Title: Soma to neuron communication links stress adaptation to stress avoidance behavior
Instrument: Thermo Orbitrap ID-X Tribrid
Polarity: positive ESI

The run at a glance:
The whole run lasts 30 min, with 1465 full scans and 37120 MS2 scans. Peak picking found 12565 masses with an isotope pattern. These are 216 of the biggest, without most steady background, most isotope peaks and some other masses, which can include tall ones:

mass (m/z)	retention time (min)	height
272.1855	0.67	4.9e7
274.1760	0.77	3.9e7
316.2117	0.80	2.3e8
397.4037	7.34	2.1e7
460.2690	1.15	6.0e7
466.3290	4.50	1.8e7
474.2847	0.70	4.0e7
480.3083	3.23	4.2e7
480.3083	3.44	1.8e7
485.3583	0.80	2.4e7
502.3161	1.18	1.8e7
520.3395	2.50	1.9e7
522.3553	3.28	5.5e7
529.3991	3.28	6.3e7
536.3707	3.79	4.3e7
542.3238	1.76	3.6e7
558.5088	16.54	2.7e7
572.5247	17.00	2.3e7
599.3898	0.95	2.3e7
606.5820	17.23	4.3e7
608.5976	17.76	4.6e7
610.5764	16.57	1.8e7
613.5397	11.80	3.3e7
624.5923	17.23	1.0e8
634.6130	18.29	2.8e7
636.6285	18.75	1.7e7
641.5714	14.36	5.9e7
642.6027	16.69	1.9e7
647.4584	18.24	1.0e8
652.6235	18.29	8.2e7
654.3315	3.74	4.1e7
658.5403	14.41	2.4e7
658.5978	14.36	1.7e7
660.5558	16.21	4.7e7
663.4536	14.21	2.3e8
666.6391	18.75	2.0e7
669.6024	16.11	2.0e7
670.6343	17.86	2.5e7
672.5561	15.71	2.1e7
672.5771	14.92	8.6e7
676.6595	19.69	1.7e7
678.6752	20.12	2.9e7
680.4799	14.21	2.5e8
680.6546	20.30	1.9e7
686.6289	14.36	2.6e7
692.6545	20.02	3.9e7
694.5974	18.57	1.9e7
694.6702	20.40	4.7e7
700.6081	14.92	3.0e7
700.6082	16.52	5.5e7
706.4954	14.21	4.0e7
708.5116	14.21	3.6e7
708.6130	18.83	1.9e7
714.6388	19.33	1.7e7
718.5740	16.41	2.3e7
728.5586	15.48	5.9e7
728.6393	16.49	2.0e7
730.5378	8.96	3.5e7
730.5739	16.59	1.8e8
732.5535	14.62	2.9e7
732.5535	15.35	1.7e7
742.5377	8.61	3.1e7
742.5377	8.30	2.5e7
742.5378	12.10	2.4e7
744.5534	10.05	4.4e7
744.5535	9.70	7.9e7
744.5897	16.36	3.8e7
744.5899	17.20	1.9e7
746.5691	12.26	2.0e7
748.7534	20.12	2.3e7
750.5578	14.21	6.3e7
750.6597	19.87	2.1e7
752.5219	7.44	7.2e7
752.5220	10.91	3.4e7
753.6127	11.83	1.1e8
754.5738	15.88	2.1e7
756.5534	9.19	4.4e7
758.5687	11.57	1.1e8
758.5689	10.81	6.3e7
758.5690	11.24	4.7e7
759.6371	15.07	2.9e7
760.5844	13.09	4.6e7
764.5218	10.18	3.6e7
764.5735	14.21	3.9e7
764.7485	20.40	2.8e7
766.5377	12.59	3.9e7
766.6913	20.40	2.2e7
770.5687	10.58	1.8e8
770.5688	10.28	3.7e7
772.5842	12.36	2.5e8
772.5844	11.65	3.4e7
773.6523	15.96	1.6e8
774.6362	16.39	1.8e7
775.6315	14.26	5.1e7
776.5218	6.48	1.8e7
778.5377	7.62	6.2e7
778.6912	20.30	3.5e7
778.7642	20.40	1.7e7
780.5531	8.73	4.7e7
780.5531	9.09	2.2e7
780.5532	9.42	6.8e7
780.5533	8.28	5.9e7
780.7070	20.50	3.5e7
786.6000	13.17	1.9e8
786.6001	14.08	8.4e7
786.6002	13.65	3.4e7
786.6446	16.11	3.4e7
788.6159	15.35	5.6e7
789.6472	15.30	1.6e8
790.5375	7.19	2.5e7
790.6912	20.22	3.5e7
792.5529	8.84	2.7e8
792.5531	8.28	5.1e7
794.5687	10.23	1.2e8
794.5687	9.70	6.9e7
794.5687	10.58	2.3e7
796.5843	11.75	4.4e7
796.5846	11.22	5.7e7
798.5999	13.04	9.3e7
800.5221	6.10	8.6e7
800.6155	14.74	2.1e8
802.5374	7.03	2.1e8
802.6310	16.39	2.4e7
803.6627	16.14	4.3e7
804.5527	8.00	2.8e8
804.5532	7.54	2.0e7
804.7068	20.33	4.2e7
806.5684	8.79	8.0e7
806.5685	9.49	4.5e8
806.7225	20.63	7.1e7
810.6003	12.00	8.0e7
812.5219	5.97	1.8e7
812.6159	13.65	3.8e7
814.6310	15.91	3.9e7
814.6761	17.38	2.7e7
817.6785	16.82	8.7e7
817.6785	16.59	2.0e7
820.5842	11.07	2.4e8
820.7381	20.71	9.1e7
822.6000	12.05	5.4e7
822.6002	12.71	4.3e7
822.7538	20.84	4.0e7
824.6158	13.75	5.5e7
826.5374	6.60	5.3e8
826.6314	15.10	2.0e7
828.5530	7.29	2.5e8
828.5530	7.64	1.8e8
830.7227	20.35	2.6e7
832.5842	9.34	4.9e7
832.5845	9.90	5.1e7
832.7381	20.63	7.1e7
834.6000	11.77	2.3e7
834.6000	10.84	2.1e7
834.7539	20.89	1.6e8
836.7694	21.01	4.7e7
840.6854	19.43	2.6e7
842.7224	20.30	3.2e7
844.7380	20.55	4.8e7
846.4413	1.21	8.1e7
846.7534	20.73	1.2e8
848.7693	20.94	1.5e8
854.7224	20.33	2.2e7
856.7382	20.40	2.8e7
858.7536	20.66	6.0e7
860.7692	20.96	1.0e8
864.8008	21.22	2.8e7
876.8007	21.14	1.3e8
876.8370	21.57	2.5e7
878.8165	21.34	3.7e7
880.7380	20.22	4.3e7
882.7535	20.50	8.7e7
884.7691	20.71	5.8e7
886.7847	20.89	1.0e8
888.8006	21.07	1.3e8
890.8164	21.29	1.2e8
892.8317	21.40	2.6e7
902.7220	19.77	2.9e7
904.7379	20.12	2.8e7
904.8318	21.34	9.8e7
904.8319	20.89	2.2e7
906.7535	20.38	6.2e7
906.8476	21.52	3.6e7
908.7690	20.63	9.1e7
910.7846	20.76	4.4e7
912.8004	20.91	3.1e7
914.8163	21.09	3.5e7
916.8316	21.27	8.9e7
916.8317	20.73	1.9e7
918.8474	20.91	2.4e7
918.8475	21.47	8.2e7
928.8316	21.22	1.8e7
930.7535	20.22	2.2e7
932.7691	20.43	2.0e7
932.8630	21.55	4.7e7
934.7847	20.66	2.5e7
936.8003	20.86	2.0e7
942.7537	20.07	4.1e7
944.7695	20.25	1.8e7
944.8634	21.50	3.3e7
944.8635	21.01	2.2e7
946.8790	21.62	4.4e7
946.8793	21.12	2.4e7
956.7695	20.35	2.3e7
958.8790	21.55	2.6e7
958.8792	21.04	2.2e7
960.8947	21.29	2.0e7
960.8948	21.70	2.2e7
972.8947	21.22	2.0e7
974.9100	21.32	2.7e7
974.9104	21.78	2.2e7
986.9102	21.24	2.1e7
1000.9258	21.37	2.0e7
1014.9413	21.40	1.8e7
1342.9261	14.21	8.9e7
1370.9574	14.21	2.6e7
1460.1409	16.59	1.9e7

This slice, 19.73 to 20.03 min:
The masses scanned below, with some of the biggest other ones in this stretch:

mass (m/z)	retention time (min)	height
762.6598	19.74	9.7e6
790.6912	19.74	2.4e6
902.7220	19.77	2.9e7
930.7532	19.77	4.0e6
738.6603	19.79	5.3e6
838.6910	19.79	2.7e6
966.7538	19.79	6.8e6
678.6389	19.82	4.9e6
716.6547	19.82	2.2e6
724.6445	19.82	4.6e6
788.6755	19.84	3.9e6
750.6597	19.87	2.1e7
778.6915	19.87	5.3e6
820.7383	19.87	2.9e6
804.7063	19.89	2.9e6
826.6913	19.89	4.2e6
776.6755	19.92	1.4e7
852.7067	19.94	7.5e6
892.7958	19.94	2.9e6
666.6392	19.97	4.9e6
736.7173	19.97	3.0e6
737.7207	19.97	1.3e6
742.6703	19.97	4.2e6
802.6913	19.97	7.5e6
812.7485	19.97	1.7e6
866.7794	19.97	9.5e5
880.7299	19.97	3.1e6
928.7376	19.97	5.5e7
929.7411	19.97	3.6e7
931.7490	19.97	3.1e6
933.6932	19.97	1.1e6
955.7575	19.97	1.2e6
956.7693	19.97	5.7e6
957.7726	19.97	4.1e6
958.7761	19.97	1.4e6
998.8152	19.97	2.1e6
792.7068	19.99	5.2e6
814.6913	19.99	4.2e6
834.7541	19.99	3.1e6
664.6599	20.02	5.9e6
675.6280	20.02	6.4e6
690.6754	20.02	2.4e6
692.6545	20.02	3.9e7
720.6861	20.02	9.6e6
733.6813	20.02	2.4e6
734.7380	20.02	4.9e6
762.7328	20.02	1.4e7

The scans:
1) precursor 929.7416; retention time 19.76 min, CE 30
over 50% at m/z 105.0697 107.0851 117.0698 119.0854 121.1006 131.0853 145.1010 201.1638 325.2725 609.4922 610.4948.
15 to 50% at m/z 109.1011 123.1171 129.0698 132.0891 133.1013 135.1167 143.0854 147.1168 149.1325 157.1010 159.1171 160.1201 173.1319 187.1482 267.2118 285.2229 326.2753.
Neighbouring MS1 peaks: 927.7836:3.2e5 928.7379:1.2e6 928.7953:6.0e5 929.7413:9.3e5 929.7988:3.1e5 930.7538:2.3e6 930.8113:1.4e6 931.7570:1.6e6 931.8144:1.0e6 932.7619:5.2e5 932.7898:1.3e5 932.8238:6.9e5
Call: Tentative composition C60H98NO6+. Estimated probability 0.86. Class: Glycerolipids. What was isolated is the M+1 isotope of that ion.

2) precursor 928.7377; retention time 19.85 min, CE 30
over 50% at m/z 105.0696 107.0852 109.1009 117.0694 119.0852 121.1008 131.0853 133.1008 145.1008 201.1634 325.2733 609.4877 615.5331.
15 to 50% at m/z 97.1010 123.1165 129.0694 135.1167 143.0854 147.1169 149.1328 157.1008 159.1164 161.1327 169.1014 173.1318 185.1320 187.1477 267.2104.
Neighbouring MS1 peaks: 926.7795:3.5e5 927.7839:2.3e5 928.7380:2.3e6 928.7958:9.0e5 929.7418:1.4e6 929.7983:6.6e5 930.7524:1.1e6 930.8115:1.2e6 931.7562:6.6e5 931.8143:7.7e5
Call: C60H98NO6+; most likely C60H94O6 as [M+NH4]+. No structure assigned. Estimated probability 1.00. Class: Glycerolipids.
Peak formulas, by exact mass: 97.1010 = C7H13+; 105.0696 = C8H9+; 107.0852 = C8H11+; 109.1009 = C8H13+; 117.0694 = C9H9+; 119.0852 = C9H11+; 121.1008 = C9H13+; 123.1165 = C9H15+; 129.0694 = C10H9+; 131.0853 = C10H11+; 133.1008 = C10H13+; 135.1167 = C10H15+; 143.0854 = C11H11+; 145.1008 = C11H13+; 147.1169 = C11H15+; 149.1328 = C11H17+; 157.1008 = C12H13+; 159.1164 = C12H15+; 161.1327 = C12H17+; 169.1014 = C13H13+; 173.1318 = C13H17+; 185.1320 = C14H17+; 187.1477 = C14H19+; 201.1634 = C15H21+; 267.2104 = C20H27+; 325.2733 = C20H37O3+; 609.4877 = C40H65O4+; 615.5331 = C40H71O4+

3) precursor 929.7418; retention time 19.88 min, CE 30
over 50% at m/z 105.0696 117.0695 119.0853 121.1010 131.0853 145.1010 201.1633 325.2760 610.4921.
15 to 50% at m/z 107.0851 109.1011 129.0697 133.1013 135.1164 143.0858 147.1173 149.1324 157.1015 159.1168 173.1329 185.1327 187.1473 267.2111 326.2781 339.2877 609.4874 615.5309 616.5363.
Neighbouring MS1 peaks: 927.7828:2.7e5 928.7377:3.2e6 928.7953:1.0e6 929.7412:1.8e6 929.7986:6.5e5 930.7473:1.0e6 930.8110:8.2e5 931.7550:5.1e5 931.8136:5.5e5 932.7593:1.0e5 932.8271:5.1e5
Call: Tentative composition C60H98NO6+. Estimated probability 0.86. Class: Glycerolipids. What was isolated is the M+1 isotope of that ion.

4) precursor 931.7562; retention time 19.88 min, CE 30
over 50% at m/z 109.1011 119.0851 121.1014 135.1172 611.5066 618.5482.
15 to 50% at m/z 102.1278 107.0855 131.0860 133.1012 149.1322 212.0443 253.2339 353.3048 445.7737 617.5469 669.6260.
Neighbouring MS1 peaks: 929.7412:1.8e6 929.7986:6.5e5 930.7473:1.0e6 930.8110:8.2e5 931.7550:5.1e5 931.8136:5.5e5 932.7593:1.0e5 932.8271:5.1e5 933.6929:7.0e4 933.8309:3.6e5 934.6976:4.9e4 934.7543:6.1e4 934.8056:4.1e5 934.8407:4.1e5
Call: Tentative composition C60H100NO6+. Estimated probability 0.79. Class: Glycerolipids. What was isolated is the M+1 isotope of that ion. The spectrum may be mixed.

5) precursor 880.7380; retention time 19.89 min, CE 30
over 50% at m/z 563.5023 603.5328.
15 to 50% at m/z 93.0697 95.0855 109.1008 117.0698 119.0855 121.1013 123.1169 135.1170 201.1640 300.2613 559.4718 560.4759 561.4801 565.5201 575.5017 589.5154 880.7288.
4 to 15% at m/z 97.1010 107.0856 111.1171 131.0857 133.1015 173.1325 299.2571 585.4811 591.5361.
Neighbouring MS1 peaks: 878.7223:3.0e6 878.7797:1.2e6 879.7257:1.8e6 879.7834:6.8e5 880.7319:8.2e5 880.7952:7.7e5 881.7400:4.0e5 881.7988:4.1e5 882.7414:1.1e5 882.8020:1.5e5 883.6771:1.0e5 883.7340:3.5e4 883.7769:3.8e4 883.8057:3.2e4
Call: Tentative composition C54H99NNaO6+. This ion alone may not settle the call. Estimated probability 0.79.
Peak formulas, by exact mass: 93.0697 = C7H9+; 95.0855 = C7H11+; 97.1010 = C7H13+; 107.0856 = C8H11+; 109.1008 = C8H13+; 111.1171 = C8H15+; 117.0698 = C9H9+; 119.0855 = C9H11+; 121.1013 = C9H13+; 123.1169 = C9H15+; 131.0857 = C10H11+; 133.1015 = C10H13+; 135.1170 = C10H15+; 173.1325 = C13H17+; 201.1640 = C15H21+; 299.2571 = C18H35O3+; 559.4718 = C36H63O4+; 563.5023 = C36H67O4+; 565.5201 = C39H67NO+•; 575.5017 = C37H67O4+; 589.5154 = C36H70NaO4+; 603.5328 = C39H71O4+; 880.7288 = C54H99NNaO6+ precursor

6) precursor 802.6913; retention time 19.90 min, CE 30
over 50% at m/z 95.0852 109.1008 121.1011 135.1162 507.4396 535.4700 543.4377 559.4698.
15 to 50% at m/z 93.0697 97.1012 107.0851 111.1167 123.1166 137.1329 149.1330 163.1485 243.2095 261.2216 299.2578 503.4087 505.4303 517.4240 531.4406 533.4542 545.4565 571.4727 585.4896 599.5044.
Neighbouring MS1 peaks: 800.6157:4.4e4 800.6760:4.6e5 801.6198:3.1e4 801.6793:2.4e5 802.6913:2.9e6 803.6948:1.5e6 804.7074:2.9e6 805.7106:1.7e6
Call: Lipid: TG 47:4 (C50H88O6, [M+NH4]+).
Peak formulas, by exact mass: 93.0697 = C7H9+; 95.0852 = C7H11+; 97.1012 = C7H13+; 107.0851 = C8H11+; 109.1008 = C8H13+; 111.1167 = C8H15+; 121.1011 = C9H13+; 123.1166 = C9H15+; 135.1162 = C10H15+; 137.1329 = C10H17+; 149.1330 = C11H17+; 163.1485 = C12H19+; 243.2095 = C18H27+; 261.2216 = C18H29O+; 299.2578 = C18H35O3+; 503.4087 = C32H55O4+; 507.4396 = C32H59O4+; 517.4240 = C33H57O4+; 531.4406 = C34H59O4+; 533.4542 = C34H61O4+; 535.4700 = C34H63O4+; 545.4565 = C35H61O4+; 559.4698 = C36H63O4+

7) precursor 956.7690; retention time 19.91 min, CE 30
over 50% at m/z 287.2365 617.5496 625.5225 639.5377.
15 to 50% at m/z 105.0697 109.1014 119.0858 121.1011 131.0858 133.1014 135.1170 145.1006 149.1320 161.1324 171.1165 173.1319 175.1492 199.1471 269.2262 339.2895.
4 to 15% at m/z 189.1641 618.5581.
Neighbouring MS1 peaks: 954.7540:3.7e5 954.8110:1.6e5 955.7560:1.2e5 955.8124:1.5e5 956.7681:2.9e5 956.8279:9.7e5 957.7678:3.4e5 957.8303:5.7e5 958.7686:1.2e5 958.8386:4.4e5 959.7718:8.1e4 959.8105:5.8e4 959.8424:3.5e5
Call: Tentative composition C62H102NO6+. Estimated probability 0.75. The spectrum may be mixed.
Peak formulas, by exact mass: 105.0697 = C8H9+; 109.1014 = C8H13+; 119.0858 = C9H11+; 121.1011 = C9H13+; 131.0858 = C10H11+; 133.1014 = C10H13+; 135.1170 = C10H15+; 145.1006 = C11H13+; 149.1320 = C11H17+; 161.1324 = C12H17+; 171.1165 = C13H15+; 173.1319 = C13H17+; 189.1641 = C14H21+; 199.1471 = C15H19+; 269.2262 = C20H29+; 287.2365 = C20H31O+; 339.2895 = C21H39O3+; 617.5496 = C40H73O4+; 618.5581 = C43H72NO+; 639.5377 = C45H69NO+•

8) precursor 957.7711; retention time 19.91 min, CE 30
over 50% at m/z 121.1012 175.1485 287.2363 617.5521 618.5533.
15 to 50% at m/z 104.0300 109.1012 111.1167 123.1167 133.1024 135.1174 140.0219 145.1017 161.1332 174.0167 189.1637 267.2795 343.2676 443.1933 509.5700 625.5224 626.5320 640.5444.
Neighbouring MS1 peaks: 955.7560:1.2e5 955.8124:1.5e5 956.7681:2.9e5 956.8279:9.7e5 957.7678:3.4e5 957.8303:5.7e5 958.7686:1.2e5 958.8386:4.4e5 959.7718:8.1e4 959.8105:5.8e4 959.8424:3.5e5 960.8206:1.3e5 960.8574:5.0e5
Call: Tentative composition C62H102NO6+. What was isolated is the M+1 isotope of that ion. Estimated probability 0.76. The spectrum may be mixed.

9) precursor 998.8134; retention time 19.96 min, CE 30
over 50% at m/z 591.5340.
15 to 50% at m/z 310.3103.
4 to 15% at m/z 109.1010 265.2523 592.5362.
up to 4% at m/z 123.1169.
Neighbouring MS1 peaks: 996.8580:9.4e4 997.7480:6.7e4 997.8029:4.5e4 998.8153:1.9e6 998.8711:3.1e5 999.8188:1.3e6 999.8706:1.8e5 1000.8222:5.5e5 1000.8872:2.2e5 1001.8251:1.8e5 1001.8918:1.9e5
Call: C58H113NO9P+; most likely C58H112NO9P as [M+H]+. No structure assigned. Estimated probability 0.95. Class: Glycerophospholipids.
Peak formulas, by exact mass: 109.1010 = C8H13+; 265.2523 = C18H33O+; 310.3103 = C20H40NO+; 591.5340 = C38H71O4+
Structure candidates for C58H112NO9P [M+H]+, most likely first: CCCCCCCCC=CCCCCCCCC(=O)OC(COC(=O)CCCCCCCCCCCCCCCC)COP(=O)(O)OCCNC(=O)CCCCCCCCCCCCCCCCC (0.11); CCCCCCCCC=CCCCCCCCC(=O)OCC(COP(=O)(O)OCCNC(=O)CCCCCCCCCCCCCCCCC)OC(=O)CCCCCCCCCCCCCCCC (0.08); none of these (0.81)

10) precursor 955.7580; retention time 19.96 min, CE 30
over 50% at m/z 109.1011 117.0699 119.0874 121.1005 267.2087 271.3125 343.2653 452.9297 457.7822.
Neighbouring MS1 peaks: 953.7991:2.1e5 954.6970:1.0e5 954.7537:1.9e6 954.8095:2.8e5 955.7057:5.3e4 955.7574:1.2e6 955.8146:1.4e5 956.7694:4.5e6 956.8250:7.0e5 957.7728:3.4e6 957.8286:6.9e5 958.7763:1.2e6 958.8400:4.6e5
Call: Ion formula C62H100NO6+; adduct and structure open. What was isolated is the M+1 isotope of that ion.

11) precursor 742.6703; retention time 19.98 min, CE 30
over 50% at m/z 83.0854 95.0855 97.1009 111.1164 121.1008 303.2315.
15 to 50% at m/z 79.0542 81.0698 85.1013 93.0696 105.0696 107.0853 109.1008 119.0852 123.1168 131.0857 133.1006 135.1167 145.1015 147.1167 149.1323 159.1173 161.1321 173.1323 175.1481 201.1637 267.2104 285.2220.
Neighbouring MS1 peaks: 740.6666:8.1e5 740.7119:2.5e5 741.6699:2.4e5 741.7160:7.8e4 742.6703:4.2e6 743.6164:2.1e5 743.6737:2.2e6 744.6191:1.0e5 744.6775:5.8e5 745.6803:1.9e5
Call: C48H88NO4+; most likely C48H84O4 as [M+NH4]+. No structure assigned. Estimated probability 0.87.
Peak formulas, by exact mass: 79.0542 = C6H7+; 81.0698 = C6H9+; 83.0854 = C6H11+; 85.1013 = C6H13+; 93.0696 = C7H9+; 95.0855 = C7H11+; 97.1009 = C7H13+; 105.0696 = C8H9+; 107.0853 = C8H11+; 109.1008 = C8H13+; 111.1164 = C8H15+; 119.0852 = C9H11+; 121.1008 = C9H13+; 123.1168 = C9H15+; 131.0857 = C10H11+; 133.1006 = C10H13+; 135.1167 = C10H15+; 145.1015 = C11H13+; 147.1167 = C11H15+; 149.1323 = C11H17+; 159.1173 = C12H15+; 161.1321 = C12H17+; 173.1323 = C13H17+; 175.1481 = C13H19+; 201.1637 = C15H21+; 267.2104 = C20H27+; 303.2315 = C20H31O2+

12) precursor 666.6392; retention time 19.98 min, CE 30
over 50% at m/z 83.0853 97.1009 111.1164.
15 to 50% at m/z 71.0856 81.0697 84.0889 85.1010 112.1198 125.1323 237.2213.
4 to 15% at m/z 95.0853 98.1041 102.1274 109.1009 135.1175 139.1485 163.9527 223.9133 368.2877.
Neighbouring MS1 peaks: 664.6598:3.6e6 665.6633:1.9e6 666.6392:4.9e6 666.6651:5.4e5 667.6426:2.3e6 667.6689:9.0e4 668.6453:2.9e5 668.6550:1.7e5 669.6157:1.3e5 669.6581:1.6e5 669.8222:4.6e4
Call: Ion formula C42H84NO4+; adduct and structure open. Estimated probability 0.99.
Peak formulas, by exact mass: 71.0856 = C5H11+; 81.0697 = C6H9+; 83.0853 = C6H11+; 85.1010 = C6H13+; 95.0853 = C7H11+; 97.1009 = C7H13+; 109.1009 = C8H13+; 111.1164 = C8H15+; 125.1323 = C9H17+; 135.1175 = C10H15+; 139.1485 = C10H19+; 237.2213 = C16H29O+

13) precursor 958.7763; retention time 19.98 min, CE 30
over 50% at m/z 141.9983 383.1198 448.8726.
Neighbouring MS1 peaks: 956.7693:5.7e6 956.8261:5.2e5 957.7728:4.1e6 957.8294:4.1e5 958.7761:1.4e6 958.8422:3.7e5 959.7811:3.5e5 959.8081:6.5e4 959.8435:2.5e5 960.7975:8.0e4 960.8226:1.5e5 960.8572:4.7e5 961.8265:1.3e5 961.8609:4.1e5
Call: Tentative composition C62H102NO6+. What was isolated is the M+2 isotope of that ion.

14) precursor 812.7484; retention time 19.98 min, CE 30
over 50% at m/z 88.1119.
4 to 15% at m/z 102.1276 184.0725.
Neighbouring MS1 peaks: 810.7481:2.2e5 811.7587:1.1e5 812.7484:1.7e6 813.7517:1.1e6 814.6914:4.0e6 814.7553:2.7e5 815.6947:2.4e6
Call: By mass alone: 102.1276 C6H16N+, 88.1119 C5H14N+.

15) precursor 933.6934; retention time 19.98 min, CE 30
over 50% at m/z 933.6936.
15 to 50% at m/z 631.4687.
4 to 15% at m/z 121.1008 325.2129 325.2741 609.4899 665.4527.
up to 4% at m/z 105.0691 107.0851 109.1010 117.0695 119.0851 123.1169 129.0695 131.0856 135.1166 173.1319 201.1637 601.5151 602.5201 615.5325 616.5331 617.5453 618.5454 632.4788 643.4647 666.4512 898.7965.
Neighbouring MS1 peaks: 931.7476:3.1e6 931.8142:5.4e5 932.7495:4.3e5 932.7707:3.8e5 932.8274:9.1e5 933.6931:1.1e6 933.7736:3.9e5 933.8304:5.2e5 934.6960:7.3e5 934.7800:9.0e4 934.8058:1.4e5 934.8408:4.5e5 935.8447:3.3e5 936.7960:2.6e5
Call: Comes out with scan 2, and together they fit one molecule, C60H94O6, as [M+NH4]+ there and [M+Na]+ here. That would make the ion C60H94NaO6+.
Peak formulas, by exact mass: 105.0691 = C8H9+; 107.0851 = C8H11+; 109.1010 = C8H13+; 117.0695 = C9H9+; 119.0851 = C9H11+; 121.1008 = C9H13+; 123.1169 = C9H15+; 129.0695 = C10H9+; 131.0856 = C10H11+; 135.1166 = C10H15+; 173.1319 = C13H17+; 201.1637 = C15H21+; 325.2129 = C20H30NaO2+; 601.5151 = C37H70NaO4+; 617.5453 = C38H74NaO4+; 631.4687 = C40H64NaO4+; 632.4788 = C42H64O4+•; 665.4527 = C43H62NaO4+; 933.6936 = C60H94NaO6+ precursor

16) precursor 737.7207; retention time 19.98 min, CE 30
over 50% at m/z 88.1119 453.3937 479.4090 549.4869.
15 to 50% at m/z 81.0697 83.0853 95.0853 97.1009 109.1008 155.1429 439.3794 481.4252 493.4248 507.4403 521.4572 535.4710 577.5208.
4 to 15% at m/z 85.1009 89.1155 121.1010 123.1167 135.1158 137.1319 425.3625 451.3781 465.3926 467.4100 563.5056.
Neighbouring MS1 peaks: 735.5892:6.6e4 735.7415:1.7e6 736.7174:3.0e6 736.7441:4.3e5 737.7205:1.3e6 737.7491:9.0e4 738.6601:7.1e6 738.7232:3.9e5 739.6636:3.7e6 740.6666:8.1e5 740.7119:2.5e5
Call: Tentative composition C47H94NO4+. What was isolated is the M+1 isotope of that ion. Estimated probability 0.77.

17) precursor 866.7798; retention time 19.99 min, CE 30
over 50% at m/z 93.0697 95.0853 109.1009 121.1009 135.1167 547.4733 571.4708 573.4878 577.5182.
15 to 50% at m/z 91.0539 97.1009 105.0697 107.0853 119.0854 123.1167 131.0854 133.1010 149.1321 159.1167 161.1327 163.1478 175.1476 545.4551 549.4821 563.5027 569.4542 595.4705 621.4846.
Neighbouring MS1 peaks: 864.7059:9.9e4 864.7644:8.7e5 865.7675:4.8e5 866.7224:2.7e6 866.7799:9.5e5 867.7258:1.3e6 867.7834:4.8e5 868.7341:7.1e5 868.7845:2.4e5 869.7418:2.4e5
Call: Tentative composition C53H104NO7+. The spectrum may be mixed.
Peak formulas, by exact mass: 91.0539 = C7H7+; 93.0697 = C7H9+; 95.0853 = C7H11+; 97.1009 = C7H13+; 105.0697 = C8H9+; 107.0853 = C8H11+; 109.1009 = C8H13+; 119.0854 = C9H11+; 121.1009 = C9H13+; 123.1167 = C9H15+; 131.0854 = C10H11+; 133.1010 = C10H13+; 135.1167 = C10H15+; 149.1321 = C11H17+; 159.1167 = C12H15+; 161.1327 = C12H17+; 163.1478 = C12H19+; 175.1476 = C13H19+; 563.5027 = C36H67O4+; 577.5182 = C37H69O4+

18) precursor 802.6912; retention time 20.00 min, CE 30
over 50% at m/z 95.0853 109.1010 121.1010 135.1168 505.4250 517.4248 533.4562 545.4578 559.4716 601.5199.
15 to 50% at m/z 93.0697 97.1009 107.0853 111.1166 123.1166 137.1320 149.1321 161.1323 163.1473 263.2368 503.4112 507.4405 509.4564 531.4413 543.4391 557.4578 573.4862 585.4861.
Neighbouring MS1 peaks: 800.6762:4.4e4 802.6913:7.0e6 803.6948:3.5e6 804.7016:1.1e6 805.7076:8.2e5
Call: triacylglycerol; TG 47:4; C50H88O6; [M+NH4]+.
Peak formulas, by exact mass: 93.0697 = C7H9+; 95.0853 = C7H11+; 97.1009 = C7H13+; 107.0853 = C8H11+; 109.1010 = C8H13+; 111.1166 = C8H15+; 121.1010 = C9H13+; 123.1166 = C9H15+; 135.1168 = C10H15+; 137.1320 = C10H17+; 149.1321 = C11H17+; 161.1323 = C12H17+; 163.1473 = C12H19+; 263.2368 = C18H31O+; 505.4250 = C32H57O4+; 507.4405 = C32H59O4+; 509.4564 = C32H61O4+; 517.4248 = C33H57O4+; 533.4562 = C34H61O4+; 543.4391 = C35H59O4+; 559.4716 = C36H63O4+; 573.4862 = C37H65O4+; 585.4861 = C38H65O4+

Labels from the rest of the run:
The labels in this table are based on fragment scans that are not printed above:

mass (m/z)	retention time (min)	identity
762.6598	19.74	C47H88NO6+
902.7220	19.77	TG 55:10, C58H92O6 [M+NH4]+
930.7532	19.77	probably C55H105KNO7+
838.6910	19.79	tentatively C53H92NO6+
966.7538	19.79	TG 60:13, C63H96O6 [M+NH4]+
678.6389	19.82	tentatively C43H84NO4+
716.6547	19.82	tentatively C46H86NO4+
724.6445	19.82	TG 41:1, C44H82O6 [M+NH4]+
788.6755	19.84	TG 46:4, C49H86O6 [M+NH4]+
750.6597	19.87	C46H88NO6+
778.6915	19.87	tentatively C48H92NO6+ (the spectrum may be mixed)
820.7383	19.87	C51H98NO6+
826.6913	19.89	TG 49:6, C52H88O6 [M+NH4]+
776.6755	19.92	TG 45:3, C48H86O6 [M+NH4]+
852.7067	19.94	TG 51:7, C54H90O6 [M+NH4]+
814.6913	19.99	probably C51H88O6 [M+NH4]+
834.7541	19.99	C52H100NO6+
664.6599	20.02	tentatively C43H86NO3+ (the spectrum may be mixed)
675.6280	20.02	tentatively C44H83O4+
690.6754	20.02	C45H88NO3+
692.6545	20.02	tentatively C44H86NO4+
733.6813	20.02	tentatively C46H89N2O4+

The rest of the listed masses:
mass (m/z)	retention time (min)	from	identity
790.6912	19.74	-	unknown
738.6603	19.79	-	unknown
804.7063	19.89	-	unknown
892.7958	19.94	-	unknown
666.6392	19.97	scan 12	C42H84NO4+
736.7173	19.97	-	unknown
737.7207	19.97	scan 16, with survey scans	probably an isotope peak of 736.7173
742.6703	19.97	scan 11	probably C48H84O4 [M+NH4]+
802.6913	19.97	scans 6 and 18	TG 47:4, C50H88O6 [M+NH4]+
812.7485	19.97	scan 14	unknown
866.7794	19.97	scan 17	tentatively C53H104NO7+ (the spectrum may be mixed)
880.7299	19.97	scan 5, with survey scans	probably an isotope peak of 878.7224, and not the ion that its scan alone suggests
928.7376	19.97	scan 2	probably C60H94O6 [M+NH4]+
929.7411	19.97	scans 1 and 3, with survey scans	probably an isotope peak of 928.7376
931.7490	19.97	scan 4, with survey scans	probably an isotope peak of 928.7376
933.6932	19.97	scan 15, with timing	probably [M+Na]+ of the molecule that gives 928.7376 (C60H94O6)
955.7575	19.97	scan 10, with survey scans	probably an isotope peak of 954.7538
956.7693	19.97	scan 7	tentatively C62H102NO6+ (the spectrum may be mixed)
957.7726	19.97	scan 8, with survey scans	probably an isotope peak of 956.7693
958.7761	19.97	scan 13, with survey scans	probably an isotope peak of 956.7693
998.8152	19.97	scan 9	probably C58H112NO9P [M+H]+
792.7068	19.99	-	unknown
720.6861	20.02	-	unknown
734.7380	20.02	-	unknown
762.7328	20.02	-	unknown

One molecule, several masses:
- At 19.97 min, 2 masses probably come from one molecule, C60H94O6: 928.7376 [M+NH4]+ and 933.6932 [M+Na]+.